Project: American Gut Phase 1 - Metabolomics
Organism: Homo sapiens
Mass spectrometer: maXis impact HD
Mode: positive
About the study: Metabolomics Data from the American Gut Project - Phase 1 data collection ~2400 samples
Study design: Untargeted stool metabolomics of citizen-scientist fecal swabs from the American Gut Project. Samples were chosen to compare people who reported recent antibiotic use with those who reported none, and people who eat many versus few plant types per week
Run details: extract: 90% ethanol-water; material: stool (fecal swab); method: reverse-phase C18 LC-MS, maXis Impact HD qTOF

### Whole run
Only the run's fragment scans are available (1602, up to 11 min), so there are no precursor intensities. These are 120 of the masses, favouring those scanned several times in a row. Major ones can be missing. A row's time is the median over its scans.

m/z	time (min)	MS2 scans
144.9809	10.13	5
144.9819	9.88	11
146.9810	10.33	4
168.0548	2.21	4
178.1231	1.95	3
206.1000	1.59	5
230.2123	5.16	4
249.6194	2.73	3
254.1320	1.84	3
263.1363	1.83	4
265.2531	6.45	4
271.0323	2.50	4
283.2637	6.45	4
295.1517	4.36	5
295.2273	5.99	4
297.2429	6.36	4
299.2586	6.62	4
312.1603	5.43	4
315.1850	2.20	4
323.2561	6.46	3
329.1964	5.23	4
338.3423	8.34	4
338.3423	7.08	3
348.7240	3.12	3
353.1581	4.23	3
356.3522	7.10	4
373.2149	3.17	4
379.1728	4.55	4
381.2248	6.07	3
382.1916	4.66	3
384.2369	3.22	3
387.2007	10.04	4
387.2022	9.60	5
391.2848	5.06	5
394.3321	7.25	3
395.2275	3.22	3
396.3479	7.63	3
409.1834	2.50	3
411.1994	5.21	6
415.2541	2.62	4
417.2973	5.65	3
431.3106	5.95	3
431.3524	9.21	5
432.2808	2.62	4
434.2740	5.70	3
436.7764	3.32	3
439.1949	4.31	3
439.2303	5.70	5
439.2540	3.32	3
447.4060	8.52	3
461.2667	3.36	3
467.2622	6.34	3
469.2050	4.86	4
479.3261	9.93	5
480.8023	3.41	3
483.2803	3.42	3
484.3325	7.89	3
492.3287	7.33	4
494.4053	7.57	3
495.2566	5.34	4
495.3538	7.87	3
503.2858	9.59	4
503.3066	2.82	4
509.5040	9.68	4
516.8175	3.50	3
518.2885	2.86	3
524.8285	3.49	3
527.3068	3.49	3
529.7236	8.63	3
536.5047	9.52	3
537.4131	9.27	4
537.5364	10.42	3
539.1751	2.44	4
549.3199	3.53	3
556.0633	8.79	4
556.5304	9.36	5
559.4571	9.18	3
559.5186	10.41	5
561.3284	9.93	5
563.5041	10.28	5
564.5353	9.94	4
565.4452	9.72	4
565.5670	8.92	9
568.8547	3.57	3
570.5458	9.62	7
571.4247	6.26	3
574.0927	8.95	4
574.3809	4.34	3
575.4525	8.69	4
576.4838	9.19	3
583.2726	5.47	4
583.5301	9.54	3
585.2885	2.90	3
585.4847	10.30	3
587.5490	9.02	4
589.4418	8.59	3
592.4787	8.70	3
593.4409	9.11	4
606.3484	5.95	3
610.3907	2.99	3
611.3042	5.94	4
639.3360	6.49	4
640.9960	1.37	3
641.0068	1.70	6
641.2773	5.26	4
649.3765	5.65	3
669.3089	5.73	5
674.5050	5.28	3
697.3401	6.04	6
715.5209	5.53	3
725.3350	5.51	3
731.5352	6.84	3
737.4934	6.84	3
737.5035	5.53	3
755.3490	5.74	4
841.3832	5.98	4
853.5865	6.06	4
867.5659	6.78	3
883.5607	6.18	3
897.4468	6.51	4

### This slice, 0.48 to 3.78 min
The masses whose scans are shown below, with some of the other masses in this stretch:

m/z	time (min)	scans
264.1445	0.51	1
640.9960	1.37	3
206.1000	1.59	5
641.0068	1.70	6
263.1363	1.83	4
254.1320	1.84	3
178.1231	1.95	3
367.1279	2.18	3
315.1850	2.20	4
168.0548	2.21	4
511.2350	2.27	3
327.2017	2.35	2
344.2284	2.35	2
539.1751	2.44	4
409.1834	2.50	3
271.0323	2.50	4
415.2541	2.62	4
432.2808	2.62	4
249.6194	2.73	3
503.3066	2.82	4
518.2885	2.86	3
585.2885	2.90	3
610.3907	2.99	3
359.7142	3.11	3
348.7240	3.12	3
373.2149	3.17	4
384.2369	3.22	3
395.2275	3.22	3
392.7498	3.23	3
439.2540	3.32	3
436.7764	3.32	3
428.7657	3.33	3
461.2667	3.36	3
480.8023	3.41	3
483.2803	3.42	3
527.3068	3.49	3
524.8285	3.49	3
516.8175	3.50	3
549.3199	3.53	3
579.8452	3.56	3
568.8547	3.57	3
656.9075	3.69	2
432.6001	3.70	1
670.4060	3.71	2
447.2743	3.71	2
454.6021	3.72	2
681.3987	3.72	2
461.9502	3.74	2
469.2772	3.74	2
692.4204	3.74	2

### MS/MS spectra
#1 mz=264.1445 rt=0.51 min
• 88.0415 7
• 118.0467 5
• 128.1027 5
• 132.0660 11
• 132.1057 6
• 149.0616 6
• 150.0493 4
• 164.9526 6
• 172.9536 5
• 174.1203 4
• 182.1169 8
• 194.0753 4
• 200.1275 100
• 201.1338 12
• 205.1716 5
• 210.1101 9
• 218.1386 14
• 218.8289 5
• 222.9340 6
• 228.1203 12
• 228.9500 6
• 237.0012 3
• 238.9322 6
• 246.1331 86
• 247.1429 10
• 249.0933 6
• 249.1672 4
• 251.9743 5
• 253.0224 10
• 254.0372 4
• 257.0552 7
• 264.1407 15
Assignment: Ion C11H22NO6+, likely [M+H]+ of C11H21NO6; structure open. Likely class: Carboxylic acids and derivatives.
Peak formulas, by exact mass:
- 246.1331 = C11H20NO5+ loss of H2O
- 218.1386 = C10H20NO4+ loss of CH2O2
- 200.1275 = C10H18NO3+ loss of CH2O2 + H2O
- 182.1169 = C10H16NO2+
- 132.0660 = C5H10NO3+
Structure candidates for C11H21NO6 [M+H]+, most likely first:
- CC(C)CC(NCC(=O)C(O)C(O)CO)C(=O)O, p=0.19
- CC(C)CC(NCC1(O)OCC(O)C1O)C(=O)O (in silico), p=0.11
- CCC(C)C(NCC(=O)C(O)C(O)CO)C(=O)O, p=0.04
- something else, p=0.66

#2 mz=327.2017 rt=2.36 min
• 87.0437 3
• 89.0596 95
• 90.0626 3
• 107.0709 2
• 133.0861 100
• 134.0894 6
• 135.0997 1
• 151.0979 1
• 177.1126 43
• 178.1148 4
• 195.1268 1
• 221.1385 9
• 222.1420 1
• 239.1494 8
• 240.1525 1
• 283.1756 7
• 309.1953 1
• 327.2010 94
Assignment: Ion formula C14H31O8+; adduct and structure open.
Peak formulas, by exact mass:
- 327.2010 = precursor
- 283.1756 = C12H27O7+ loss of C2H4O
- 239.1494 = C10H23O6+ loss of C4H8O2
- 221.1385 = C10H21O5+
- 177.1126 = C8H17O4+
- 89.0596 = C4H9O2+

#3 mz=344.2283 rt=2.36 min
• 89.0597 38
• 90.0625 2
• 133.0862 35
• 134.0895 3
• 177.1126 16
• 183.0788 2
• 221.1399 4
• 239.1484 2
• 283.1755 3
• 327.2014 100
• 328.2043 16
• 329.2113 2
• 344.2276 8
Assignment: C14H30O8, seen as [M+NH4]+; assigned to heptaethylene glycol, OCCOCCOCCOCCOCCOCCOCCO.
Peak formulas, by exact mass:
- 344.2276 = precursor
- 327.2014 = C14H31O8+ loss of NH3
- 177.1126 = C8H17O4+ (piece *CCOCCOCCOCCO)
- 89.0597 = C4H9O2+ (piece *CCOCCO)
Structure candidates for C14H30O8 [M+NH4]+, most likely first:
- heptaethylene glycol, OCCOCCOCCOCCOCCOCCOCCO, p=0.97
- something else, p=0.03

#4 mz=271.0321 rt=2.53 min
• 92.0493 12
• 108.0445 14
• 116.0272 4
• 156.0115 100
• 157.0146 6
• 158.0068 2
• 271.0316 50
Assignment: sulfamethizole, C9H10N4O2S2, [M+H]+, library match (level 2). SMILES Cc1nnc(NS(=O)(=O)c2ccc(N)cc2)s1.
Peak formulas, by exact mass:
- 271.0316 = precursor
- 156.0115 = C6H6NO2S+ (piece *S(=O)(=O)c1ccc(N)cc1)
- 116.0272 = C3H6N3S+
- 108.0445 = C6H6NO+
- 92.0493 = C6H6N+ (piece *c1ccc(N)cc1)

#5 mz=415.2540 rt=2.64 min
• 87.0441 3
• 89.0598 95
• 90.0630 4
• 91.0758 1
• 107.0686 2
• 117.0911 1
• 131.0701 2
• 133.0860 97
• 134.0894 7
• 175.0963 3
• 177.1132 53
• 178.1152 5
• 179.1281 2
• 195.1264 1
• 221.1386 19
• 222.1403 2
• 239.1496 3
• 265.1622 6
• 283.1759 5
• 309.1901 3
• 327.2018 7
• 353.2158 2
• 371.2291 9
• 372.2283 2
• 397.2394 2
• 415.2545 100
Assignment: [M+H]+, C18H38O10, OCCOCCOCCOCCOCCOCCOCCOCCOCCO, Nonaethylene glycol [level 2].
Peak formulas, by exact mass:
- 415.2545 = precursor
- 371.2291 = C16H35O9+ loss of C2H4O
- 353.2158 = C16H33O8+ (piece *CCOCCOCCOCCOCCOCCOCCOCCO)
- 327.2018 = C14H31O8+ (piece *OCCOCCOCCOCCOCCOCCOCCO)
- 309.1901 = C14H29O7+ (piece *CCOCCOCCOCCOCCOCCOCCO)
- 283.1759 = C12H27O7+ (piece *OCCOCCOCCOCCOCCOCCO)
- 239.1496 = C10H23O6+ (piece *OCCOCCOCCOCCOCCO)
- 221.1386 = C10H21O5+ (piece *CCOCCOCCOCCOCCO)
- 177.1132 = C8H17O4+ (piece *CCOCCOCCOCCO)
- 175.0963 = C8H15O4+
- 131.0701 = C6H11O3+
- 91.0758 = C4H11O2+ (piece *CCOCCO)
- 89.0598 = C4H9O2+ (piece *CCOCCO)
- 87.0441 = C4H7O2+

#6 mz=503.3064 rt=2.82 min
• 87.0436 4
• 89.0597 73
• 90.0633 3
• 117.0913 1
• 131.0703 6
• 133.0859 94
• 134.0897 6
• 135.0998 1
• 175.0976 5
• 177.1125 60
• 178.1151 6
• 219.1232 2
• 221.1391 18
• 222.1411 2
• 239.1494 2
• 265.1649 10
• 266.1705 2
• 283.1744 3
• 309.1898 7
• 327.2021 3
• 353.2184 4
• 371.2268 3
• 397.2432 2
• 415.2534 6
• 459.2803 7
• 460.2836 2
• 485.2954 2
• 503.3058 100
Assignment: [M+H]+, C22H46O12, OCCOCCOCCOCCOCCOCCOCCOCCOCCOCCOCCO, undecaethylene glycol [level 2].
Peak formulas, by exact mass:
- 503.3058 = precursor
- 459.2803 = C20H43O11+ loss of C2H4O
- 327.2021 = C14H31O8+ (piece *OCCOCCOCCOCCOCCOCCOCCO)
- 283.1744 = C12H27O7+ (piece *OCCOCCOCCOCCOCCOCCO)
- 265.1649 = C12H25O6+ (piece *CCOCCOCCOCCOCCOCCO)
- 239.1494 = C10H23O6+ (piece *OCCOCCOCCOCCOCCO)
- 221.1391 = C10H21O5+ (piece *CCOCCOCCOCCOCCO)
- 177.1125 = C8H17O4+ (piece *CCOCCOCCOCCO)
- 175.0976 = C8H15O4+
- 131.0703 = C6H11O3+
- 117.0913 = C6H13O2+
- 89.0597 = C4H9O2+ (piece *CCOCCO)
- 87.0436 = C4H7O2+

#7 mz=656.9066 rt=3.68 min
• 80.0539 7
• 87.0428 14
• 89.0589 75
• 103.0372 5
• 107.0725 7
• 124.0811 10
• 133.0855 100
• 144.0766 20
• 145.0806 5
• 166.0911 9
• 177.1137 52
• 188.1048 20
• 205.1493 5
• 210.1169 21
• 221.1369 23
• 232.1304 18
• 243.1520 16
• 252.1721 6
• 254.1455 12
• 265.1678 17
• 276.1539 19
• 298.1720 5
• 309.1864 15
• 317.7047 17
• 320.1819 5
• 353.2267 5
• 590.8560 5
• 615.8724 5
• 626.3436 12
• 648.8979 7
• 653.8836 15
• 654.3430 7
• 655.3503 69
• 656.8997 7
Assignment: Small ions: 144.0766 C5H10N3O2+, 89.0589 C4H9O2+.

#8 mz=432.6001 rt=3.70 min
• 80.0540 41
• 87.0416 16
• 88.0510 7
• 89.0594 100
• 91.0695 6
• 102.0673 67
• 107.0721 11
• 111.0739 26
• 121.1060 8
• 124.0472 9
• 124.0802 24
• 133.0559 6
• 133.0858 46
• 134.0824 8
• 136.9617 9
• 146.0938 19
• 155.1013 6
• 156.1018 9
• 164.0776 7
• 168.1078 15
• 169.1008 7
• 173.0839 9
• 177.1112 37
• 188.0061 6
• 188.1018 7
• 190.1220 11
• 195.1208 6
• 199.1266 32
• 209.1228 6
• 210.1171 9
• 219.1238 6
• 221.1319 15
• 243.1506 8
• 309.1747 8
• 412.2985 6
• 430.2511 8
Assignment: Small ions: 169.1008 C13H13+, 89.0594 C4H9O2+.

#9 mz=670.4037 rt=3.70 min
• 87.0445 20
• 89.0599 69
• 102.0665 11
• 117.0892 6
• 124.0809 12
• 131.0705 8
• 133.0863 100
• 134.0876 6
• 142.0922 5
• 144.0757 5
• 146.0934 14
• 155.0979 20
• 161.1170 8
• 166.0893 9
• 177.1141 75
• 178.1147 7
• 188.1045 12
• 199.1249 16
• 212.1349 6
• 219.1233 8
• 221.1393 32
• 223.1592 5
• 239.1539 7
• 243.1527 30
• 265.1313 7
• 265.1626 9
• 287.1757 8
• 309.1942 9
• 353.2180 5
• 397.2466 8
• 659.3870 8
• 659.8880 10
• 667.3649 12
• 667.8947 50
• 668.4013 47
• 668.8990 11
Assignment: Best ion formula, uncertain: C31H60NO14+. A better scan would help confirm this.
Peak formulas, by exact mass:
- 353.2180 = C16H33O8+
- 221.1393 = C10H21O5+
- 219.1233 = C10H19O5+
- 177.1141 = C11H15NO+•
- 161.1170 = C8H17O3+
- 131.0705 = C6H11O3+
- 89.0599 = C4H9O2+
- 87.0445 = C4H7O2+

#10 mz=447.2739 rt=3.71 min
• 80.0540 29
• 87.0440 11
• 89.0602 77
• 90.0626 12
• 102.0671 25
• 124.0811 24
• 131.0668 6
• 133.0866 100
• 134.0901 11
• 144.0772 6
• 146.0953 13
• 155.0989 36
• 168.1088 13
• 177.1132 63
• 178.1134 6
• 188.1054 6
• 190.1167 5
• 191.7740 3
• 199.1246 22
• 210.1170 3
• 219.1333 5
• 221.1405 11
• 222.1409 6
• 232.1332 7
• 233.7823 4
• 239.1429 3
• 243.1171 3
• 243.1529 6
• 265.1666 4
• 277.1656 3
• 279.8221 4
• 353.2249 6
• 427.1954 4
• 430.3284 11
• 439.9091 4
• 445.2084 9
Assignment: Best ion formula, uncertain: C26H39O6+. Another ion of the same compound would help confirm this.
Peak formulas, by exact mass:
- 87.0440 = C4H7O2+

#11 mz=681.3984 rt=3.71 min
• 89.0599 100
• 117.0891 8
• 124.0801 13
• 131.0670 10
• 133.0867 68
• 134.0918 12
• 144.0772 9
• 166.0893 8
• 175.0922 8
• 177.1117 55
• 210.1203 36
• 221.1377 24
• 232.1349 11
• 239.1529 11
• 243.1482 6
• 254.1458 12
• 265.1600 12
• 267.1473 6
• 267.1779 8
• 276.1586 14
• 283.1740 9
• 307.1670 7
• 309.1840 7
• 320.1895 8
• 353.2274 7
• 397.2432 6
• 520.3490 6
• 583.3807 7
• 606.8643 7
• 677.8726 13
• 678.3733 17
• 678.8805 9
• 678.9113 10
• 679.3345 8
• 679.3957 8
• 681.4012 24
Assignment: Small ions: 89.0599 C4H9O2+.

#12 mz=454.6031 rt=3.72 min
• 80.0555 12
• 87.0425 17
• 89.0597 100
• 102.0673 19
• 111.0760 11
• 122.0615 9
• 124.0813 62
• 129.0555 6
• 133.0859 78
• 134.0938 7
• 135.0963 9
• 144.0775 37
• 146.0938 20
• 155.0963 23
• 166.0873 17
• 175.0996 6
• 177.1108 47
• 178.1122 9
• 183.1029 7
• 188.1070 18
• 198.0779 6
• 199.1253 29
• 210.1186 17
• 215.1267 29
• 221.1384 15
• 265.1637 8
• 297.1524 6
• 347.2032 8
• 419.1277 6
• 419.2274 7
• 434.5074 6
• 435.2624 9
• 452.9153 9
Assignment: Small ions: 166.0873 C9H12NO2+, 129.0555 C6H9O3+, 89.0597 C4H9O2+.

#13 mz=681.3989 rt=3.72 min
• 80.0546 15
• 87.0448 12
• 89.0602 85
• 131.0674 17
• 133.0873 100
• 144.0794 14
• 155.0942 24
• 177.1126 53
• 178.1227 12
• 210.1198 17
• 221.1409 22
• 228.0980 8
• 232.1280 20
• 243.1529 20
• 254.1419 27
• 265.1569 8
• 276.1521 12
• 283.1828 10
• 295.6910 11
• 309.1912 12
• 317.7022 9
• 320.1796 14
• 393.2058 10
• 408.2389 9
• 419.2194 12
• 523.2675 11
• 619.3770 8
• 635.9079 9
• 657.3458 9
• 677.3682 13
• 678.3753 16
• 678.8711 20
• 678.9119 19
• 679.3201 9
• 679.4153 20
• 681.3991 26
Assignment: Small ions: 89.0602 C4H9O2+, 87.0448 C4H7O2+.

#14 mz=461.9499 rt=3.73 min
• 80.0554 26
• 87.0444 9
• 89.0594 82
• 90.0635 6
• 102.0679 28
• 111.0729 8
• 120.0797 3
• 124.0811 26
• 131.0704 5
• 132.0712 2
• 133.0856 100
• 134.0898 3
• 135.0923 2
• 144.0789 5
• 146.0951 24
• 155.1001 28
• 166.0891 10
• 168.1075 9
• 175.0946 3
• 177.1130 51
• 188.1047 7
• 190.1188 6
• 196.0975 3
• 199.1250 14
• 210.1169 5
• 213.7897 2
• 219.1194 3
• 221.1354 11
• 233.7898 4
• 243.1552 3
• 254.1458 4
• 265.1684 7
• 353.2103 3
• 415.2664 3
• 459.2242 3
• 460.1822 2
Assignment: Small ions: 89.0594 C4H9O2+, 87.0444 C4H7O2+.

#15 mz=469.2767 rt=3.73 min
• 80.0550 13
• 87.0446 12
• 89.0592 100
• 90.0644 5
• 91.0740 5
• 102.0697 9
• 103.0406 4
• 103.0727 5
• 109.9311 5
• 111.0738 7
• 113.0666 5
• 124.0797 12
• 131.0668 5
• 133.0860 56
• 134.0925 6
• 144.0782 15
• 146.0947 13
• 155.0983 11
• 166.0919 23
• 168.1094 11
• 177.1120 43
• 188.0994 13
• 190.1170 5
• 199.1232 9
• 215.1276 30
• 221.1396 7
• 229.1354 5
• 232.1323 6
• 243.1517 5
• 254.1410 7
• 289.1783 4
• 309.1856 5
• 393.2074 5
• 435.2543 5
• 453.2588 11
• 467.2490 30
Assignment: Best ion formula, uncertain: C25H41O8+. A better scan would help confirm this.
Peak formulas, by exact mass:
- 221.1396 = C10H21O5+
- 215.1276 = C11H19O4+
- 177.1120 = C8H17O4+
- 89.0592 = C4H9O2+
- 87.0446 = C4H7O2+

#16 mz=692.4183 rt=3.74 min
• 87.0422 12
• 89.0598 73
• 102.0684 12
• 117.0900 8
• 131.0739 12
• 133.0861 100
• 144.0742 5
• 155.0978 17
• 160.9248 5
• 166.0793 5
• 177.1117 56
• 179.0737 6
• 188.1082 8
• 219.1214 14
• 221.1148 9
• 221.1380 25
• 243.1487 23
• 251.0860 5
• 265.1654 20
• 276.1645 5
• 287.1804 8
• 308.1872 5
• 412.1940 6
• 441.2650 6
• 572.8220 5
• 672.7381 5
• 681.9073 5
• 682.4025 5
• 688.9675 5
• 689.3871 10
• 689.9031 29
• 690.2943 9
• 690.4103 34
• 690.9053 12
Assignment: Best ion formula, uncertain: C34H62NO13+. A better scan would help confirm this.
Peak formulas, by exact mass:
- 308.1872 = C17H26NO4+
- 287.1804 = C22H23+
- 265.1654 = C12H25O6+
- 251.0860 = C20H11+
- 221.1380 = C10H21O5+
- 188.1082 = C12H14NO+
- 177.1117 = C8H17O4+
- 131.0739 = C9H9N+•
- 89.0598 = C4H9O2+

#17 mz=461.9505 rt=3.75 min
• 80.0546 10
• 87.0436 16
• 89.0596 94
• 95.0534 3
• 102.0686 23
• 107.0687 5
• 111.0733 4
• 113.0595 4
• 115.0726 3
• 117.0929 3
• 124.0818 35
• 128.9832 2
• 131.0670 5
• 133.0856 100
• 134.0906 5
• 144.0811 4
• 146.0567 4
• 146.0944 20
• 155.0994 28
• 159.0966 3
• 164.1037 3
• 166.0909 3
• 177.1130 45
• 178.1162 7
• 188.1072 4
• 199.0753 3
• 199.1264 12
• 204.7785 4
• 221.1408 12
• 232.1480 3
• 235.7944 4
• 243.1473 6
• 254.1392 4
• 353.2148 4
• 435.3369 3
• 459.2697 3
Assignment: Small ions: 89.0596 C4H9O2+, 87.0436 C4H7O2+.

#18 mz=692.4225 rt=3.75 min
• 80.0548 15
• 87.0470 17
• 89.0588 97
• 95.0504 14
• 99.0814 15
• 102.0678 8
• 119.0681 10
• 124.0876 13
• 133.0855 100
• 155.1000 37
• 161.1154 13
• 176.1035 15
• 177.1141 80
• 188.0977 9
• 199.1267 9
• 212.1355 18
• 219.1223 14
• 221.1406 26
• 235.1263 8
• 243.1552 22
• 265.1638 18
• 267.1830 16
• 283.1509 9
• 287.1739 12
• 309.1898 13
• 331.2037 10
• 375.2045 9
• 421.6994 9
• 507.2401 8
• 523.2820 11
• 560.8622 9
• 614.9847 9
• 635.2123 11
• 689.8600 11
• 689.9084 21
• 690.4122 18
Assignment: Best ion formula, uncertain: C34H62NO13+. A better scan would help confirm this.
Peak formulas, by exact mass:
- 309.1898 = C14H29O7+
- 267.1830 = C15H25NO3+•
- 265.1638 = C12H25O6+
- 221.1406 = C13H19NO2+•
- 219.1223 = C10H19O5+
- 177.1141 = C11H15NO+•
- 99.0814 = C6H11O+
- 89.0588 = C4H9O2+

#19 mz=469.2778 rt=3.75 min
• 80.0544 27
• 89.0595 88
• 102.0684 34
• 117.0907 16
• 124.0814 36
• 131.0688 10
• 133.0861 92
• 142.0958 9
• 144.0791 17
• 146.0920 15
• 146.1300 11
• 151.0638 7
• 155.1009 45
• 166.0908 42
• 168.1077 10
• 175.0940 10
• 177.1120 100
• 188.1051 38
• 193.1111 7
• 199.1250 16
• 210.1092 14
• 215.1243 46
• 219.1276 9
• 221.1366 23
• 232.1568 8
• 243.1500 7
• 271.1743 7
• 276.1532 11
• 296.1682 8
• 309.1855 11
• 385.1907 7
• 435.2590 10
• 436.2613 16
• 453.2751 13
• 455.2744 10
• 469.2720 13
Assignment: Best ion formula, uncertain: C25H41O8+. A better scan would help confirm this.
Peak formulas, by exact mass:
- 177.1120 = C8H17O4+
- 117.0907 = C6H13O2+
- 89.0595 = C4H9O2+

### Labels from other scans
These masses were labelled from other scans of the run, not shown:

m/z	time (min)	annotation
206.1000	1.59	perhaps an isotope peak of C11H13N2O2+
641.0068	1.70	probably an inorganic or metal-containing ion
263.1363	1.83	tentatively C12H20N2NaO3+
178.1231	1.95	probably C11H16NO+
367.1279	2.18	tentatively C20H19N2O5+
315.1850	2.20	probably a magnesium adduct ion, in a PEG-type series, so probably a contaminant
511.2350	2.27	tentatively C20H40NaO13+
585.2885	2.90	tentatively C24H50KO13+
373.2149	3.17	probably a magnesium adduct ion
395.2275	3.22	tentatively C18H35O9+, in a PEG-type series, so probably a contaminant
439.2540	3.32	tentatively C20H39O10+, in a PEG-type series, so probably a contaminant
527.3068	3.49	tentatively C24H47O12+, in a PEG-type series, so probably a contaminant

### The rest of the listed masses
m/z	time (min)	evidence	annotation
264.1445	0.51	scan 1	probably C11H21NO6 [M+H]+
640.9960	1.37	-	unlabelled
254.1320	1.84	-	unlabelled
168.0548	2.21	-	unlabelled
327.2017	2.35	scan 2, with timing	probably [M+H]+ of the molecule that gives 344.2284 (heptaethylene glycol), usually a lab contaminant
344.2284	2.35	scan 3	heptaethylene glycol, C14H30O8 [M+NH4]+, usually a lab contaminant
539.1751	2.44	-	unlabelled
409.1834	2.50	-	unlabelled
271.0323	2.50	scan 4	putatively sulfamethizole, C9H10N4O2S2 [M+H]+, often an added standard
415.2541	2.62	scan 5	putatively Nonaethylene glycol, C18H38O10 [M+H]+, usually a lab contaminant
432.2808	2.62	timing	probably [M+NH4]+ of the molecule that gives 415.2541 (putatively Nonaethylene glycol), usually a lab contaminant
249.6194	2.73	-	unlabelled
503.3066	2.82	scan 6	putatively undecaethylene glycol, C22H46O12 [M+H]+, usually a lab contaminant
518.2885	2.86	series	probably an ethoxylated polymer, in a series 44.026 Da apart in neutral mass
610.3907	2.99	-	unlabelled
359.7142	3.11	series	probably an ethoxylated polymer, in a series 44.026 Da apart in neutral mass
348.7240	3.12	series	probably an ethoxylated polymer, in a series 44.026 Da apart in neutral mass
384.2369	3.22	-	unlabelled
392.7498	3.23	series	probably an ethoxylated polymer, in a series 44.026 Da apart in neutral mass
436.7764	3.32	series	probably an ethoxylated polymer, in a series 44.026 Da apart in neutral mass
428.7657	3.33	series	probably an ethoxylated polymer, in a series 44.026 Da apart in neutral mass
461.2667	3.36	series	probably an ethoxylated polymer, in a series 44.026 Da apart in neutral mass
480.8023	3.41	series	probably an ethoxylated polymer, in a series 44.026 Da apart in neutral mass
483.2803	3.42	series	probably an ethoxylated polymer, in a series 44.026 Da apart in neutral mass
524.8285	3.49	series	probably an ethoxylated polymer, in a series 44.026 Da apart in neutral mass
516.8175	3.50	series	probably an ethoxylated polymer, in a series 44.026 Da apart in neutral mass
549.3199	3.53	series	probably an ethoxylated polymer, in a series 44.026 Da apart in neutral mass
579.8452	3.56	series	probably an ethoxylated polymer, in a series 44.026 Da apart in neutral mass
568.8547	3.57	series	probably an ethoxylated polymer, in a series 44.026 Da apart in neutral mass
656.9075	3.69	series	probably an ethoxylated polymer, in a series 44.026 Da apart in neutral mass
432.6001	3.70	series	probably an ethoxylated polymer, in a series 44.026 Da apart in neutral mass
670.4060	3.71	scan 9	tentatively C31H60NO14+, in a PEG-type series, so probably a contaminant
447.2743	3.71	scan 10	tentatively C26H39O6+, in a PEG-type series, so probably a contaminant
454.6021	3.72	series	probably an ethoxylated polymer, in a series 44.026 Da apart in neutral mass
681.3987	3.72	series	probably an ethoxylated polymer, in a series 44.026 Da apart in neutral mass
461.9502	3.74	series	probably an ethoxylated polymer, in a series 44.026 Da apart in neutral mass
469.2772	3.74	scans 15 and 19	tentatively C25H41O8+, in a PEG-type series, so probably a contaminant
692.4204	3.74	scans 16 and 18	tentatively C34H62NO13+, in a PEG-type series, so probably a contaminant

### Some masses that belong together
- At 2.35 min, 2 masses probably come from one molecule, heptaethylene glycol (C14H30O8), usually a lab contaminant: 344.2284 [M+NH4]+ and 327.2017 [M+H]+.
- At 2.62 min, 2 masses probably come from one molecule, putatively Nonaethylene glycol (C18H38O10), usually a lab contaminant: 415.2541 [M+H]+ and 432.2808 [M+NH4]+.